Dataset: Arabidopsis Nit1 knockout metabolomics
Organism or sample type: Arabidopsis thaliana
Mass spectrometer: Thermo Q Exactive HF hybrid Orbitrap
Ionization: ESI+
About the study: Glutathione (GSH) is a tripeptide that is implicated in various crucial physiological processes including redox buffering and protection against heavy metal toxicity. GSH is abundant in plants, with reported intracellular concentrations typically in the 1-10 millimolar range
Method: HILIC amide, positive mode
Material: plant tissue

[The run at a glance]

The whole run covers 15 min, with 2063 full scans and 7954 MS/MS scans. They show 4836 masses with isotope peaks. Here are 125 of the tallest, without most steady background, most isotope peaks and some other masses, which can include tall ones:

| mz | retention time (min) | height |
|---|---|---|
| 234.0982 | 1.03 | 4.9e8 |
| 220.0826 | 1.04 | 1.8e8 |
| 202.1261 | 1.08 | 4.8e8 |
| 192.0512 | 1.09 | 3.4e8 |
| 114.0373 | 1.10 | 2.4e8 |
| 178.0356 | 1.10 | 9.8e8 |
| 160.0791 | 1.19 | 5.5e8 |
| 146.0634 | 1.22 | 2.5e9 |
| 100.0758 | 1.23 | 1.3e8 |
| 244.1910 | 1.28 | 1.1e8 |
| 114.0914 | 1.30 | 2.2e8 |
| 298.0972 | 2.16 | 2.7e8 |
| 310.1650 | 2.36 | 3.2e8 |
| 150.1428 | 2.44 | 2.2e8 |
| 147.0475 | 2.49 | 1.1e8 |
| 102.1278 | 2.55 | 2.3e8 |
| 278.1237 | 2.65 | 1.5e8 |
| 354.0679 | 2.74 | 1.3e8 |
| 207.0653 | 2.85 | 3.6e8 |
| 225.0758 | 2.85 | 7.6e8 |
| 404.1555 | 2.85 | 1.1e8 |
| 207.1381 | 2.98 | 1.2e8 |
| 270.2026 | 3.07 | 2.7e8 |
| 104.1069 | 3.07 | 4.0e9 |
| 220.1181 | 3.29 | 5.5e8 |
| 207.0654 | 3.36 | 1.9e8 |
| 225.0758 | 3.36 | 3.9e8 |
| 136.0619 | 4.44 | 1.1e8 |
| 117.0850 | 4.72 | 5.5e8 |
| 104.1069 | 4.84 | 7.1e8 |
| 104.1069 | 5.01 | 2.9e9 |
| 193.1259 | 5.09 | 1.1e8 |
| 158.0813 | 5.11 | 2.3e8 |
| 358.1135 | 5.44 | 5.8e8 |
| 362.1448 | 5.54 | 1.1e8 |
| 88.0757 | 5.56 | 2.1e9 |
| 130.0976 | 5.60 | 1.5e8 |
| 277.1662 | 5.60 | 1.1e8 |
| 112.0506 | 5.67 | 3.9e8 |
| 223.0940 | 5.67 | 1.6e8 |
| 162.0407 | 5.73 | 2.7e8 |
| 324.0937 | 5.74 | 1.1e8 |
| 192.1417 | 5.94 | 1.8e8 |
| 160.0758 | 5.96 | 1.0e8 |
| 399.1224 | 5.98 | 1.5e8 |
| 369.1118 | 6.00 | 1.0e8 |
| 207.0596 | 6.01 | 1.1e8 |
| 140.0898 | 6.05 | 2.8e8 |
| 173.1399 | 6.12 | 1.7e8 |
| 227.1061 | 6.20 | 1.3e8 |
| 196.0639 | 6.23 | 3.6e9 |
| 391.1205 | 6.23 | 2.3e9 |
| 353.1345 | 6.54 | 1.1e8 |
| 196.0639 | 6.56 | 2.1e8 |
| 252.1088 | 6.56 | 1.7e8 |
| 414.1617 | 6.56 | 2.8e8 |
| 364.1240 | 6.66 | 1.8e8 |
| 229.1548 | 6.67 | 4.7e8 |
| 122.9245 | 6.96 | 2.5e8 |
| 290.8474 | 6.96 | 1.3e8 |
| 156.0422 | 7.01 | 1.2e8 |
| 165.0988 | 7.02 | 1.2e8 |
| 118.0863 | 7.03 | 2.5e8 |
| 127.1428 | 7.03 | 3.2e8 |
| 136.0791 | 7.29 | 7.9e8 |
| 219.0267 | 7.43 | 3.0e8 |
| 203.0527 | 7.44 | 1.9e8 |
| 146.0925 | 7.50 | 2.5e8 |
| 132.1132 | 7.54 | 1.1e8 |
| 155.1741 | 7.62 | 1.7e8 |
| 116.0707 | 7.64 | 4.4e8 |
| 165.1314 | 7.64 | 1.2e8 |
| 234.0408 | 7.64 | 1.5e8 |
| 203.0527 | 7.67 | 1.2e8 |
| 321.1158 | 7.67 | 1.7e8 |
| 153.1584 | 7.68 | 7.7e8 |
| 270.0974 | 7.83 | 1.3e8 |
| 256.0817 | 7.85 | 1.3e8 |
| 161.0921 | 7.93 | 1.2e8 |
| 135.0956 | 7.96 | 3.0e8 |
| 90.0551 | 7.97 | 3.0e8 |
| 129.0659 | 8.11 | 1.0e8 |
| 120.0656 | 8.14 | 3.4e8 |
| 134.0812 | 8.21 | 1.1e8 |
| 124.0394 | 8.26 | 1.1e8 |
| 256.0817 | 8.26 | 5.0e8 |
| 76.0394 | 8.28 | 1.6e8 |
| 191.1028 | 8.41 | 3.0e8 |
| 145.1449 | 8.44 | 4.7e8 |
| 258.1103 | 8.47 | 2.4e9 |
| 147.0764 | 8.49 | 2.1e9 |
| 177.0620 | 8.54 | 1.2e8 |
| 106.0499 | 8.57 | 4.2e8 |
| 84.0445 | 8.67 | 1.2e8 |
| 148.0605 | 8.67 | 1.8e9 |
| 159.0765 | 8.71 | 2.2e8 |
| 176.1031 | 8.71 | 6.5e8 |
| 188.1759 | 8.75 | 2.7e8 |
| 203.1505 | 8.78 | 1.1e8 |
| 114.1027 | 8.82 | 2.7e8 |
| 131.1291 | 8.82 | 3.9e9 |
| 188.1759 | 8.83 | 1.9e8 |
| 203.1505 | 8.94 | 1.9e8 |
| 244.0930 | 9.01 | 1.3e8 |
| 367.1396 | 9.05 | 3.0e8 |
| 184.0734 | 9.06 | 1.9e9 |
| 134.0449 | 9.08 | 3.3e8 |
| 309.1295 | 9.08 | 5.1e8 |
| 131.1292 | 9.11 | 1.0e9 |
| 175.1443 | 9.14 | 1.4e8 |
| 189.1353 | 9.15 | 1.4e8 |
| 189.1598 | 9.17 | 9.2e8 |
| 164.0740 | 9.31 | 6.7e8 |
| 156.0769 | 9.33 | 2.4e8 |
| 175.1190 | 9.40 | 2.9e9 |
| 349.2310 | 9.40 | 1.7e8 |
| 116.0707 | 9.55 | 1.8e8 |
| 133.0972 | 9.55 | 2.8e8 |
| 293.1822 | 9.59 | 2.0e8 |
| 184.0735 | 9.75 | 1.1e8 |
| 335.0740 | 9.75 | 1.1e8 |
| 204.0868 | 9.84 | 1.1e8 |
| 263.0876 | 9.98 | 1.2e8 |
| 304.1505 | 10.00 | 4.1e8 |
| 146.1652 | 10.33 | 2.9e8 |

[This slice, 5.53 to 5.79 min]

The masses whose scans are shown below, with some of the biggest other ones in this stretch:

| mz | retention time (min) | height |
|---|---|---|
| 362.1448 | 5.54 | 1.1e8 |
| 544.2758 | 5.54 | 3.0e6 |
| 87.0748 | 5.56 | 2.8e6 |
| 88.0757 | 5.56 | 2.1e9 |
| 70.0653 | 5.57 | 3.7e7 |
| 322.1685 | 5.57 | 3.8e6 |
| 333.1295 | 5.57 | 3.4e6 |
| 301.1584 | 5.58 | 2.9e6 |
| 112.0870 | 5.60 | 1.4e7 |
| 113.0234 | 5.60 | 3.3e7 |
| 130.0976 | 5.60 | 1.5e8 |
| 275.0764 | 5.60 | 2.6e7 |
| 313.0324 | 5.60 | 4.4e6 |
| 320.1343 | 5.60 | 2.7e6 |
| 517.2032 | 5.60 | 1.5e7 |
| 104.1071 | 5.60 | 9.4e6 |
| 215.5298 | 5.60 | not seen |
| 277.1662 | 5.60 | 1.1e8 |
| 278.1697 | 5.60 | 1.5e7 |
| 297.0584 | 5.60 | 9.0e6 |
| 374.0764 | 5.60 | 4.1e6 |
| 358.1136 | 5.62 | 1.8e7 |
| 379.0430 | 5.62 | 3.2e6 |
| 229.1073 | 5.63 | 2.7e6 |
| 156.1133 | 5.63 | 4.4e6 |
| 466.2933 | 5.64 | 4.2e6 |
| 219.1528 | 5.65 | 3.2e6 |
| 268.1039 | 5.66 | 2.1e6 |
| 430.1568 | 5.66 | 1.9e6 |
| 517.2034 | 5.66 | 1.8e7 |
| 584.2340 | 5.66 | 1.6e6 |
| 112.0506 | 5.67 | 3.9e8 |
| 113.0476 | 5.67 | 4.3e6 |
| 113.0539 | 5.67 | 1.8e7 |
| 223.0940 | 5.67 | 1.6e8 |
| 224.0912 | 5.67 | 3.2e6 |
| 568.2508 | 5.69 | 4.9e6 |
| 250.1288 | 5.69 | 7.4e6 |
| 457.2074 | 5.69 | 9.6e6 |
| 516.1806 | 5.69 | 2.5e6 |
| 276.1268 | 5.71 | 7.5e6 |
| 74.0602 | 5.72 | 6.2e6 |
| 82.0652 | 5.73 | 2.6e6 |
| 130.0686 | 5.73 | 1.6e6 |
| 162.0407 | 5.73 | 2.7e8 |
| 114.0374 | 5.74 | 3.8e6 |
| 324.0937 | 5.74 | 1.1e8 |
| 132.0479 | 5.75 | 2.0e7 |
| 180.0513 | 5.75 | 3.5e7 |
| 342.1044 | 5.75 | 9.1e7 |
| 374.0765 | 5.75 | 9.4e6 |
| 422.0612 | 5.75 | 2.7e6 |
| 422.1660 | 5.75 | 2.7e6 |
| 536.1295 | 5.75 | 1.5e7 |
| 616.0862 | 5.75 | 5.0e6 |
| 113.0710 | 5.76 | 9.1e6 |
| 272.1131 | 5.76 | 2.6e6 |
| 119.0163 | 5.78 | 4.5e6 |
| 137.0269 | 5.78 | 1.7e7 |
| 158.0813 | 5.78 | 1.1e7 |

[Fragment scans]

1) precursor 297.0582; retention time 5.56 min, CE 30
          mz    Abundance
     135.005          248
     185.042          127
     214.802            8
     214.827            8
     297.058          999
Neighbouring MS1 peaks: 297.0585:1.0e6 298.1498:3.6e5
C11H14NaO8+; most likely C11H14O8 as [M+Na]+. No structure assigned. (p = 0.99). Class: Organooxygen compounds.
Peaks: 135.005 C5H4NaO3+; 185.042 C6H10NaO5+; 297.058 C11H14NaO8+ precursor
Chance of each structure for C11H14O8 [M+Na]+: 0.49 Erigeroside, O=c1ccocc1OC1OC(CO)C(O)C(O)C1O; 0.51 none of these

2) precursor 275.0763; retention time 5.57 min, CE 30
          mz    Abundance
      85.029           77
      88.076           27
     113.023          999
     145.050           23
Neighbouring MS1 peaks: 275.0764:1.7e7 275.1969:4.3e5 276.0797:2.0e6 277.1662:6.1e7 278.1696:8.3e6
Comes out with scan 1, and together they fit one molecule, C11H14O8, as [M+Na]+ there and [M+H]+ here. [M+H]+ of C11H14O8; a weak lead is Erigeroside, O=c1ccocc1OC1OC(CO)C(O)C(O)C1O or something close to it. (p = 0.54). Class: Organooxygen compounds.
Peaks: 85.029 C4H5O2+; 113.023 C5H5O3+

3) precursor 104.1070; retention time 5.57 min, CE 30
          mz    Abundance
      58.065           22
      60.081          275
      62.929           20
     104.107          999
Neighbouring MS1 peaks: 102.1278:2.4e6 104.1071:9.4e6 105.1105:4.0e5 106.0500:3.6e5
Best structure, with high confidence: Choline, C[N+](C)(C)CCO (C5H14NO, [M]+). (p = 0.93). Class: Organonitrogen compounds.
Peaks: 58.065 C3H8N+ dimethyliminium; 60.081 C3H10N+ protonated trimethylamine; 104.107 C5H14NO+ precursor
Chance of each structure for C5H14NO [M]+: 0.93 Choline, C[N+](C)(C)CCO; 0.07 none of these

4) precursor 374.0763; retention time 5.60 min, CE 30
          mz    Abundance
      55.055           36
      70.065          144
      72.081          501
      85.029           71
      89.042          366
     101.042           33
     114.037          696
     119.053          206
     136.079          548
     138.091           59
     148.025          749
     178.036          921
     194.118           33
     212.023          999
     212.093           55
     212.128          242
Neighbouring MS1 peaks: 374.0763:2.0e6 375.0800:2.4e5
C12H24NO6S3+; most likely C12H23NO6S3 as [M+H]+. No structure assigned. (p = 0.98). Class: Organooxygen compounds.
Peaks: 70.065 C4H8N+; 72.081 C4H10N+; 85.029 C4H5O2+; 89.042 C4H9S+; 114.037 C5H8NS+; 119.053 C5H11OS+; 136.079 C5H14NOS+; 138.091 C8H12NO+; 212.023 C6H14NOS3+
Chance of each structure for C12H23NO6S3 [M+H]+: 0.22 C[S+]([O-])CCCCN=C(S)SC1OC(CO)C(O)C(O)C1O (in silico); 0.78 none of these

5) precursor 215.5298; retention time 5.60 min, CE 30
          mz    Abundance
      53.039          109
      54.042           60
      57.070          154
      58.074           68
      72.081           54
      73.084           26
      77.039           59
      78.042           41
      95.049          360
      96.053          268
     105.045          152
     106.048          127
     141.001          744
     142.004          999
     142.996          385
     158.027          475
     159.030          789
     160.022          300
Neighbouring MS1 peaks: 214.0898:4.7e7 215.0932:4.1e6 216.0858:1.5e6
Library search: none. No confident formula.

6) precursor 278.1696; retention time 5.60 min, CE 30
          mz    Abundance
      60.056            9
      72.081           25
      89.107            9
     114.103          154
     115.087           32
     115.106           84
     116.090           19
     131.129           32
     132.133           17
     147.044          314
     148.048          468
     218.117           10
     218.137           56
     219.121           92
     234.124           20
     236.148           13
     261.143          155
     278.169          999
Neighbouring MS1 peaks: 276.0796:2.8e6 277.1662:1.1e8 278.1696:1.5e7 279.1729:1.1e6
Composition C14H21N4O2+; not identified further. What was isolated is the M+1 isotope of that ion.

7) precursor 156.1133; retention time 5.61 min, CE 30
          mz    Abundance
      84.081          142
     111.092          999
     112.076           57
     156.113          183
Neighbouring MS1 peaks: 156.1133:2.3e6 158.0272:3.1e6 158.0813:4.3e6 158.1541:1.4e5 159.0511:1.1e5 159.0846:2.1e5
Composition C7H14N3O+; not identified further. (p = 0.98). Class: Carboxylic acids and derivatives.
Peaks: 84.081 C5H10N+ (loss of C2H4N2O); 111.092 C6H11N2+ (loss of CH3NO); 112.076 C6H10NO+ (loss of CH4N2); 156.113 C7H14N3O+ precursor

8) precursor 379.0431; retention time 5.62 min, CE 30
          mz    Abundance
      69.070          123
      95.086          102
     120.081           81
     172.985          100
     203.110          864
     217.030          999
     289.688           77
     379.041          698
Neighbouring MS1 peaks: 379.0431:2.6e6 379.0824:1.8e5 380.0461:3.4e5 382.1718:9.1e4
Composition C15H16KO9+; not identified further. This ion alone may not settle the call.

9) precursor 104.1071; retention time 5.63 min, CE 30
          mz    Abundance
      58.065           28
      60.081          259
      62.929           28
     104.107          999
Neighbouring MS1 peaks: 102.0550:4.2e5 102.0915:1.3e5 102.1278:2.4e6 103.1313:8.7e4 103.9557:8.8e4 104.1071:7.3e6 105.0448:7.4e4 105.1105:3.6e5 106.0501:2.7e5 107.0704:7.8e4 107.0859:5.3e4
Composition C5H14NO+; not identified further. (p = 1.00). Class: Organonitrogen compounds. May be an in-source fragment.
Peaks: 58.065 C3H8N+ (loss of C2H6O); 60.081 C3H10N+ (loss of C2H4O); 104.107 C5H14NO+ precursor

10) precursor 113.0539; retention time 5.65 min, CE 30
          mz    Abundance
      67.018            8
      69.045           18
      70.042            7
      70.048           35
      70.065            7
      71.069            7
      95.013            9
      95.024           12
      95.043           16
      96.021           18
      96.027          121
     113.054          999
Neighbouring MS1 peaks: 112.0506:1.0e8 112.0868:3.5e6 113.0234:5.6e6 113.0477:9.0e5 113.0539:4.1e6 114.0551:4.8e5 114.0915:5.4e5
Composition C4H6N3O+; not identified further. What was isolated is the M+1 isotope of that ion. The spectrum may be mixed.

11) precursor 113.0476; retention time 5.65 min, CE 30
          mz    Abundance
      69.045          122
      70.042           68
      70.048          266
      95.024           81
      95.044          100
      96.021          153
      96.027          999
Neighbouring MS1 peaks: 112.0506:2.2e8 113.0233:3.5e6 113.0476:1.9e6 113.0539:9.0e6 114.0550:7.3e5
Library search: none. No confident formula. Small ions: 69.045 C3H5N2+. The spectrum may be mixed.

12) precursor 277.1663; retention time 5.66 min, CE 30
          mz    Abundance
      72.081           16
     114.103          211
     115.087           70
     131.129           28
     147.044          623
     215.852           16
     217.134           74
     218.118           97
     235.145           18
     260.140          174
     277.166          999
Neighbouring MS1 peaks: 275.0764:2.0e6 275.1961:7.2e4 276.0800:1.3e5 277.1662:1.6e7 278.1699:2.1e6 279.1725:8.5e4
C14H20N4O2, [M+H]+: Coumaroyl agmatine or an isomer (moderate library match). NC(N)=NCCCCNC(=O)C=Cc1ccc(O)cc1. Belongs to Phenylpropanoids and polyketides / Cinnamic acids and derivatives.
Peaks: 72.081 C4H10N+; 114.103 C5H12N3+; 115.087 C5H11N2O+; 131.129 C5H15N4+; 147.044 C9H7O2+; 217.134 C13H17N2O+ (loss of CH4N2O); 218.118 C13H16NO2+ (loss of CH5N3); 235.145 C13H19N2O2+ (loss of CH2N2); 260.140 C14H18N3O2+ (loss of NH3); 277.166 C14H21N4O2+ precursor

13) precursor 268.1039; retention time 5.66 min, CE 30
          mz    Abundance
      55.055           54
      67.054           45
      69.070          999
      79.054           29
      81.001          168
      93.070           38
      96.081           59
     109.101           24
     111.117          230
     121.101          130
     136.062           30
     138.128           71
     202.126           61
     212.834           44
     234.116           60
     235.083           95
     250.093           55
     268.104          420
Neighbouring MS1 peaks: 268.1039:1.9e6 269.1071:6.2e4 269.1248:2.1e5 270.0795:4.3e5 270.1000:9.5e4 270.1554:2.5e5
Tentative composition C10H14N5O4+. The call may need more than this one scan. (p = 0.64).
Peaks: 55.055 C4H7+; 67.054 C5H7+; 69.070 C5H9+; 96.081 C6H10N+; 250.093 C10H12N5O3+ (loss of H2O); 268.104 C10H14N5O4+ precursor
Chance of each structure for C10H13N5O4 [M+H]+: 0.15 Adenosine, Nc1ncnc2c1ncn2C1OC(CO)C(O)C1O; 0.85 none of these

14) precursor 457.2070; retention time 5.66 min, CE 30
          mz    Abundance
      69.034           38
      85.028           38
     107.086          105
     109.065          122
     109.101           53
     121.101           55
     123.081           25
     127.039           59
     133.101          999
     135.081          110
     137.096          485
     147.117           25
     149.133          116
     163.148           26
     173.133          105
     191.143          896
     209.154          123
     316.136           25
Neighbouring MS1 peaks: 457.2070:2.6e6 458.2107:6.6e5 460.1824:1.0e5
C22H33O10+; most likely C22H32O10 as [M+H]+. No structure assigned. (p = 0.98). Class: Fatty Acyls.
Peaks: 107.086 C8H11+; 109.065 C7H9O+; 109.101 C8H13+; 121.101 C9H13+; 127.039 C6H7O3+; 133.101 C10H13+; 135.081 C9H11O+; 137.096 C9H13O+; 149.133 C11H17+; 173.133 C13H17+; 191.143 C13H19O+; 209.154 C13H21O2+
Chance of each structure for C22H32O10 [M+H]+: 0.19 CC1=CC(=O)CC(C)(C)C1C=CC(C)OC1OC(COC(=O)CC(=O)O)C(O)C(O)C1O (in silico); 0.81 none of these

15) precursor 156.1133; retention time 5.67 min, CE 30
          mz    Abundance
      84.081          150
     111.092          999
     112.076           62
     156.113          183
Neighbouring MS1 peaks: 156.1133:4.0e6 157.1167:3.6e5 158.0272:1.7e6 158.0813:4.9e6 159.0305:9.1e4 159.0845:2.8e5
C7H14N3O+; most likely C7H13N3O as [M+H]+. No structure assigned. (p = 0.71). Class: Carboxylic acids and derivatives.
Peaks: 84.081 C5H10N+ (loss of C2H4N2O); 111.092 C6H11N2+ (loss of CH3NO); 112.076 C6H10NO+ (loss of CH4N2); 156.113 C7H14N3O+ precursor

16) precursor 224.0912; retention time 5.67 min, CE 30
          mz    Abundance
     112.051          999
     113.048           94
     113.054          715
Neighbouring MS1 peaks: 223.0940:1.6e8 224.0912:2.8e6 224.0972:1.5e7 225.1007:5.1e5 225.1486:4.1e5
Tentative composition C11H14NO4+. This ion alone may not settle the call. The spectrum may be mixed.

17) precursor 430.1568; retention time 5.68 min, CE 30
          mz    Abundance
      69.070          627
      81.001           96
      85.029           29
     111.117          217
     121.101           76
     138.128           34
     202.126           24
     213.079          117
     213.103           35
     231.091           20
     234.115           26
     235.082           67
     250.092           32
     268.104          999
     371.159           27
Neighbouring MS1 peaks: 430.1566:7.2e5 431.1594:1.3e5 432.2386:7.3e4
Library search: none. No confident formula. Precursor loses C6H10O5 to 268.104. Small ions: 121.101 C9H13+, 111.117 C8H15+, 69.070 C5H9+.

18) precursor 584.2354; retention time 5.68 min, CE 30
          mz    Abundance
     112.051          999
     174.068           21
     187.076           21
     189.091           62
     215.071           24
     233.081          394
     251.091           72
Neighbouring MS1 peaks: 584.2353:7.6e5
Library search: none. Tentative formulas, best first: C28H34N5O9+, score 0.20. Small ions: 112.051 C4H6N3O+.

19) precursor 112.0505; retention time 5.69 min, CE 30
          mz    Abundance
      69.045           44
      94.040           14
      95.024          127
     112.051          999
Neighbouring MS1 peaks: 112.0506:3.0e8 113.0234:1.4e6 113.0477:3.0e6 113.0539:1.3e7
Likely Cytosine, N=c1ccnc(O)[nH]1 (C4H5N3O, [M+H]+). (p = 0.90). Class: Diazines.
Peaks: 69.045 C3H5N2+ (loss of HNCO); 94.040 C4H4N3+ (loss of H2O); 95.024 C4H3N2O+ (loss of NH3); 112.051 C4H6N3O+ precursor
Chance of each structure for C4H5N3O [M+H]+: 0.90 Cytosine, N=c1ccnc(O)[nH]1; 0.10 none of these

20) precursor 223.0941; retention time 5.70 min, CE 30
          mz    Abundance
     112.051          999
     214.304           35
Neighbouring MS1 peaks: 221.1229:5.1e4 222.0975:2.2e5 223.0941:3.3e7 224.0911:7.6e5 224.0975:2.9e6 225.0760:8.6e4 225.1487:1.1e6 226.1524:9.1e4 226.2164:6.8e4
Appears at about the same time as scan 19, and the two masses fit one molecule, C4H5N3O, as [M+H]+ there and [2M+H]+ here. So this ion is probably C8H11N6O2+.
Peaks: 112.051 C4H6N3O+

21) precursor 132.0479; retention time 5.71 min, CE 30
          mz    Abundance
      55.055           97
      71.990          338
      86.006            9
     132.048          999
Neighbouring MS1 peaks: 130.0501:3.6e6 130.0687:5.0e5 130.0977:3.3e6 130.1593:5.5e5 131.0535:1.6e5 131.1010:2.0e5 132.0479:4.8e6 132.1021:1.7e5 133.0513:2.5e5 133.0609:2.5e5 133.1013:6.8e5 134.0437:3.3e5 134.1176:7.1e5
C5H10NOS+; most likely C5H9NOS as [M+H]+. No structure assigned. (p = 0.85). Class: Isothiocyanates.
Peaks: 55.055 C4H7+ (loss of CH3NOS); 71.990 C2H2NS+ (loss of C3H8O); 132.048 C5H10NOS+ precursor
Chance of each structure for C5H9NOS [M+H]+: 0.15 4-isothiocyanatobutan-1-ol, OCCCCN=C=S; 0.04 4-isothiocyanatobutan-2-ol, CC(O)CCN=C=S (in silico); 0.81 none of these

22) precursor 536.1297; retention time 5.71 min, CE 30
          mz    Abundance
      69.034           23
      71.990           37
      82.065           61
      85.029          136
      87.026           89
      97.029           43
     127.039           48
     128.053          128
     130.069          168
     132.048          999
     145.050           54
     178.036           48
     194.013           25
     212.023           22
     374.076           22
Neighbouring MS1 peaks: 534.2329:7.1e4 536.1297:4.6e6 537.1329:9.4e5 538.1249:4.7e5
Tentative composition C18H34NO11S3+. (p = 0.73). Class: Organooxygen compounds.
Peaks: 82.065 C5H8N+; 85.029 C4H5O2+; 87.026 C4H7S+; 97.029 C5H5O2+; 127.039 C6H7O3+; 128.053 C6H10NS+; 130.069 C6H12NS+; 132.048 C5H10NOS+; 145.050 C6H9O4+

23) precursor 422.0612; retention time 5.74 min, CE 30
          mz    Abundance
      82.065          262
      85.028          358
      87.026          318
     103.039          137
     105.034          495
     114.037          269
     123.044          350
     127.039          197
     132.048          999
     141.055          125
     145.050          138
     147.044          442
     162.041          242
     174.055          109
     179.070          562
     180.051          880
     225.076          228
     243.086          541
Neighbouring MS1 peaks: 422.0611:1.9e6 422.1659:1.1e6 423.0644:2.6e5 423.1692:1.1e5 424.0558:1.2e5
[M+H]+ of C12H23NO9S3; best candidate, uncertain: 4-Methylthiobutyl glucosinolate, CSCCCCC(=NOS(=O)(=O)O)SC1OC(CO)C(O)C(O)C1O. (p = 0.61). Class: Organooxygen compounds.
Peaks: 82.065 C5H8N+; 85.028 C4H5O2+; 87.026 C4H7S+; 103.039 C4H7O3+; 105.034 C7H5O+; 114.037 C5H8NS+; 123.044 C7H7O2+; 127.039 C6H7O3+; 132.048 C5H10NOS+; 141.055 C7H9O3+; 145.050 C6H9O4+; 147.044 C9H7O2+; 174.055 C10H8NO2+; 179.070 C10H11O3+; 225.076 C11H13O5+
Chance of each structure for C12H23NO9S3 [M+H]+: 0.61 4-Methylthiobutyl glucosinolate, CSCCCCC(=NOS(=O)(=O)O)SC1OC(CO)C(O)C(O)C1O; 0.39 none of these

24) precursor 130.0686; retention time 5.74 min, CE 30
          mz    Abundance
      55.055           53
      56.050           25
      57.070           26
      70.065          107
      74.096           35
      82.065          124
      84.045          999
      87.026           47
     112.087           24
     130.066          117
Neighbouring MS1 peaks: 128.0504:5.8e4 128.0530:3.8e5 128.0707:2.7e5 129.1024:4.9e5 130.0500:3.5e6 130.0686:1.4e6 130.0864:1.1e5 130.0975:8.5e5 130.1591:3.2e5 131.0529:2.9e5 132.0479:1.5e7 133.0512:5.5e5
Comes out with scan 22, whose fragments include this mass, so it may be a piece broken off in the ion source. Without that clue: Composition C6H12NS+; not identified further. Much of the strong signal is not assigned to this ion. The spectrum may be mixed.

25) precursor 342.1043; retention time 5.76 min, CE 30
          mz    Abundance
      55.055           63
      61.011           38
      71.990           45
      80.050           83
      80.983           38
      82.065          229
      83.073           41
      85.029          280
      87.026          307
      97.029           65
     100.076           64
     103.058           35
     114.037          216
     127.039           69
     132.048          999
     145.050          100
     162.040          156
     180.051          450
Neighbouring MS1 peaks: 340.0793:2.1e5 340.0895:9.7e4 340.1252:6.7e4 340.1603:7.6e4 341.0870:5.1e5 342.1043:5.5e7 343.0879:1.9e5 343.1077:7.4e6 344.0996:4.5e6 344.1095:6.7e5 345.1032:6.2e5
[M+H]+ of C12H23NO6S2; best candidate, uncertain: 4-(methylthio)butyldesulfoglucosinolate, CSCCCCC(=NO)SC1OC(CO)C(O)C(O)C1O. (p = 0.67). Class: Organooxygen compounds.
Peaks: 55.055 C4H7+; 71.990 C2H2NS+; 80.050 C5H6N+; 82.065 C5H8N+; 85.029 C4H5O2+; 87.026 C4H7S+; 97.029 C5H5O2+; 100.076 C5H10NO+; 114.037 C5H8NS+; 127.039 C6H7O3+; 132.048 C5H10NOS+; 145.050 C6H9O4+; 162.040 C6H12NS2+; 180.051 C6H14NOS2+
Chance of each structure for C12H23NO6S2 [M+H]+: 0.67 4-(methylthio)butyldesulfoglucosinolate, CSCCCCC(=NO)SC1OC(CO)C(O)C(O)C1O; 0.33 none of these

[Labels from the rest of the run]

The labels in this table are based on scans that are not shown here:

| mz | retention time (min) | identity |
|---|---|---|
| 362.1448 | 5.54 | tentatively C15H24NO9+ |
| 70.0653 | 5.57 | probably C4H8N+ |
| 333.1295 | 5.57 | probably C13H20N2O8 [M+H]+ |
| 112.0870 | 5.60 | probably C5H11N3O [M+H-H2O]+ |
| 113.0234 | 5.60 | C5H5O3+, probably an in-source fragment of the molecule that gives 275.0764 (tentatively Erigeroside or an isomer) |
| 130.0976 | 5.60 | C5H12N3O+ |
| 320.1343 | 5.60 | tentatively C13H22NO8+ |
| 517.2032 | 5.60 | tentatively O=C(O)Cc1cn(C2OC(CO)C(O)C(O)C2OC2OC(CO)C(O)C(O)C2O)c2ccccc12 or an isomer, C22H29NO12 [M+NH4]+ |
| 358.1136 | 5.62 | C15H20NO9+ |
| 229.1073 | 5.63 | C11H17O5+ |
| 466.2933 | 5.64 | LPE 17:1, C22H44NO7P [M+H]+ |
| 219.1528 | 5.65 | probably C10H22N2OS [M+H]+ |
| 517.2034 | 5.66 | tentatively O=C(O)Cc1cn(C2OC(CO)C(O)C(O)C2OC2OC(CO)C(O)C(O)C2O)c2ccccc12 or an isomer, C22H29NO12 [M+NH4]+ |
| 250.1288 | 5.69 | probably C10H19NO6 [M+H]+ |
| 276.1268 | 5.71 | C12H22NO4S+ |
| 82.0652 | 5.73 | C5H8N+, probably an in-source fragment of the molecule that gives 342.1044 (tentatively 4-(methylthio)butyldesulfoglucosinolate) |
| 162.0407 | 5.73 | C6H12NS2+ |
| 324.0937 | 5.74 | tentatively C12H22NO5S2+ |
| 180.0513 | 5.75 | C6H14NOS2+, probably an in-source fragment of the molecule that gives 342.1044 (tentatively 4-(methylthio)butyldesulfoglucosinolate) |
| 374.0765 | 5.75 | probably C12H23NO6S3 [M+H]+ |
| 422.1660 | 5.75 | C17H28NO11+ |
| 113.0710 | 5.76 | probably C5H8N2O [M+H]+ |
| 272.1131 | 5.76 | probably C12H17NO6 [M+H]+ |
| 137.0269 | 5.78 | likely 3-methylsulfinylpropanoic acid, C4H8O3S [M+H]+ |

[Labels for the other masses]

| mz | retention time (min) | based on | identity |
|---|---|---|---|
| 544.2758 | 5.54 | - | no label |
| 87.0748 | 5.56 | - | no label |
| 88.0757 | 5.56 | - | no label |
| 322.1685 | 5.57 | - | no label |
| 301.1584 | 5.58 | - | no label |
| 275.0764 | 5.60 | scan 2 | tentatively Erigeroside or an isomer, C11H14O8 [M+H]+ |
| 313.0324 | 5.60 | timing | probably [M+K]+ of the molecule that gives 275.0764 (tentatively Erigeroside or an isomer) |
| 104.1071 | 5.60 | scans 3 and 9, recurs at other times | Choline, C5H14NO [M]+ (perhaps background, or a peak's tail) |
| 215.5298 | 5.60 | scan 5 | no label |
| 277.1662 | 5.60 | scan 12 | tentatively Coumaroyl agmatine or an isomer, C14H20N4O2 [M+H]+ |
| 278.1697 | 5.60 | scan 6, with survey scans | probably an isotope peak of 277.1662 |
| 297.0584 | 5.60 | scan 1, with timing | probably [M+Na]+ of the molecule that gives 275.0764 (tentatively Erigeroside or an isomer) |
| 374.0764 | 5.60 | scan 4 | probably C12H23NO6S3 [M+H]+ |
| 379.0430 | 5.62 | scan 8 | probably C15H16KO9+ |
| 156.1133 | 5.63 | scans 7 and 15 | probably C7H13N3O [M+H]+ |
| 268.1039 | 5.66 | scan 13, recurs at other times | tentatively C10H14N5O4+ (perhaps background, or a peak's tail) |
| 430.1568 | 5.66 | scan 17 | no label |
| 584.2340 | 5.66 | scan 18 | no label |
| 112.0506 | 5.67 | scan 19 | likely Cytosine, C4H5N3O [M+H]+ |
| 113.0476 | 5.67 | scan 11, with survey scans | probably an isotope peak of 112.0506 |
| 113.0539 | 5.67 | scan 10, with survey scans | probably an isotope peak of 112.0506 |
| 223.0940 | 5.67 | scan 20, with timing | probably [2M+H]+ of the molecule that gives 112.0506 (likely Cytosine) |
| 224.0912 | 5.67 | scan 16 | tentatively C11H14NO4+ (the spectrum may be mixed) |
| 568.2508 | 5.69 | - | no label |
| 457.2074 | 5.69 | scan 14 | probably C22H32O10 [M+H]+ |
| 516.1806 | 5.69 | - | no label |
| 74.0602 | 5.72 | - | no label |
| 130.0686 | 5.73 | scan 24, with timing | C6H12NS+, probably an in-source fragment of the molecule that gives 536.1295 (tentatively C18H34NO11S3+) |
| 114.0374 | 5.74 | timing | probably an in-source fragment of the molecule that gives 342.1044 (tentatively 4-(methylthio)butyldesulfoglucosinolate) |
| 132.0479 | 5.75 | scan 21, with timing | C5H10NOS+, probably an in-source fragment of the molecule that gives 342.1044 (tentatively 4-(methylthio)butyldesulfoglucosinolate) |
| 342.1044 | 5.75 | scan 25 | tentatively 4-(methylthio)butyldesulfoglucosinolate, C12H23NO6S2 [M+H]+ |
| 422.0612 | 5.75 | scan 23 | tentatively 4-Methylthiobutyl glucosinolate, C12H23NO9S3 [M+H]+ |
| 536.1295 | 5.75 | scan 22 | tentatively C18H34NO11S3+ |
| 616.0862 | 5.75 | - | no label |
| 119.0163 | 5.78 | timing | probably [M+H-H2O]+ of the molecule that gives 137.0269 (likely 3-methylsulfinylpropanoic acid) |
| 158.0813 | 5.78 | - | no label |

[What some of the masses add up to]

- At 5.60 min, 4 masses probably come from one molecule, tentatively Erigeroside or an isomer (C11H14O8): 275.0764 [M+H]+, 297.0584 [M+Na]+, 313.0324 [M+K]+ and 113.0234 fragment.
- At 5.67 min, 2 masses probably come from one molecule, likely Cytosine (C4H5N3O): 112.0506 [M+H]+ and 223.0940 [2M+H]+.
- At 5.75 min, 5 masses probably come from one molecule, tentatively 4-(methylthio)butyldesulfoglucosinolate (C12H23NO6S2): 342.1044 [M+H]+, 82.0652 fragment, 114.0374 fragment, 132.0479 fragment and 180.0513 fragment.
- At 5.78 min, 2 masses probably come from one molecule, likely 3-methylsulfinylpropanoic acid (C4H8O3S): 137.0269 [M+H]+ and 119.0163 [M+H-H2O]+.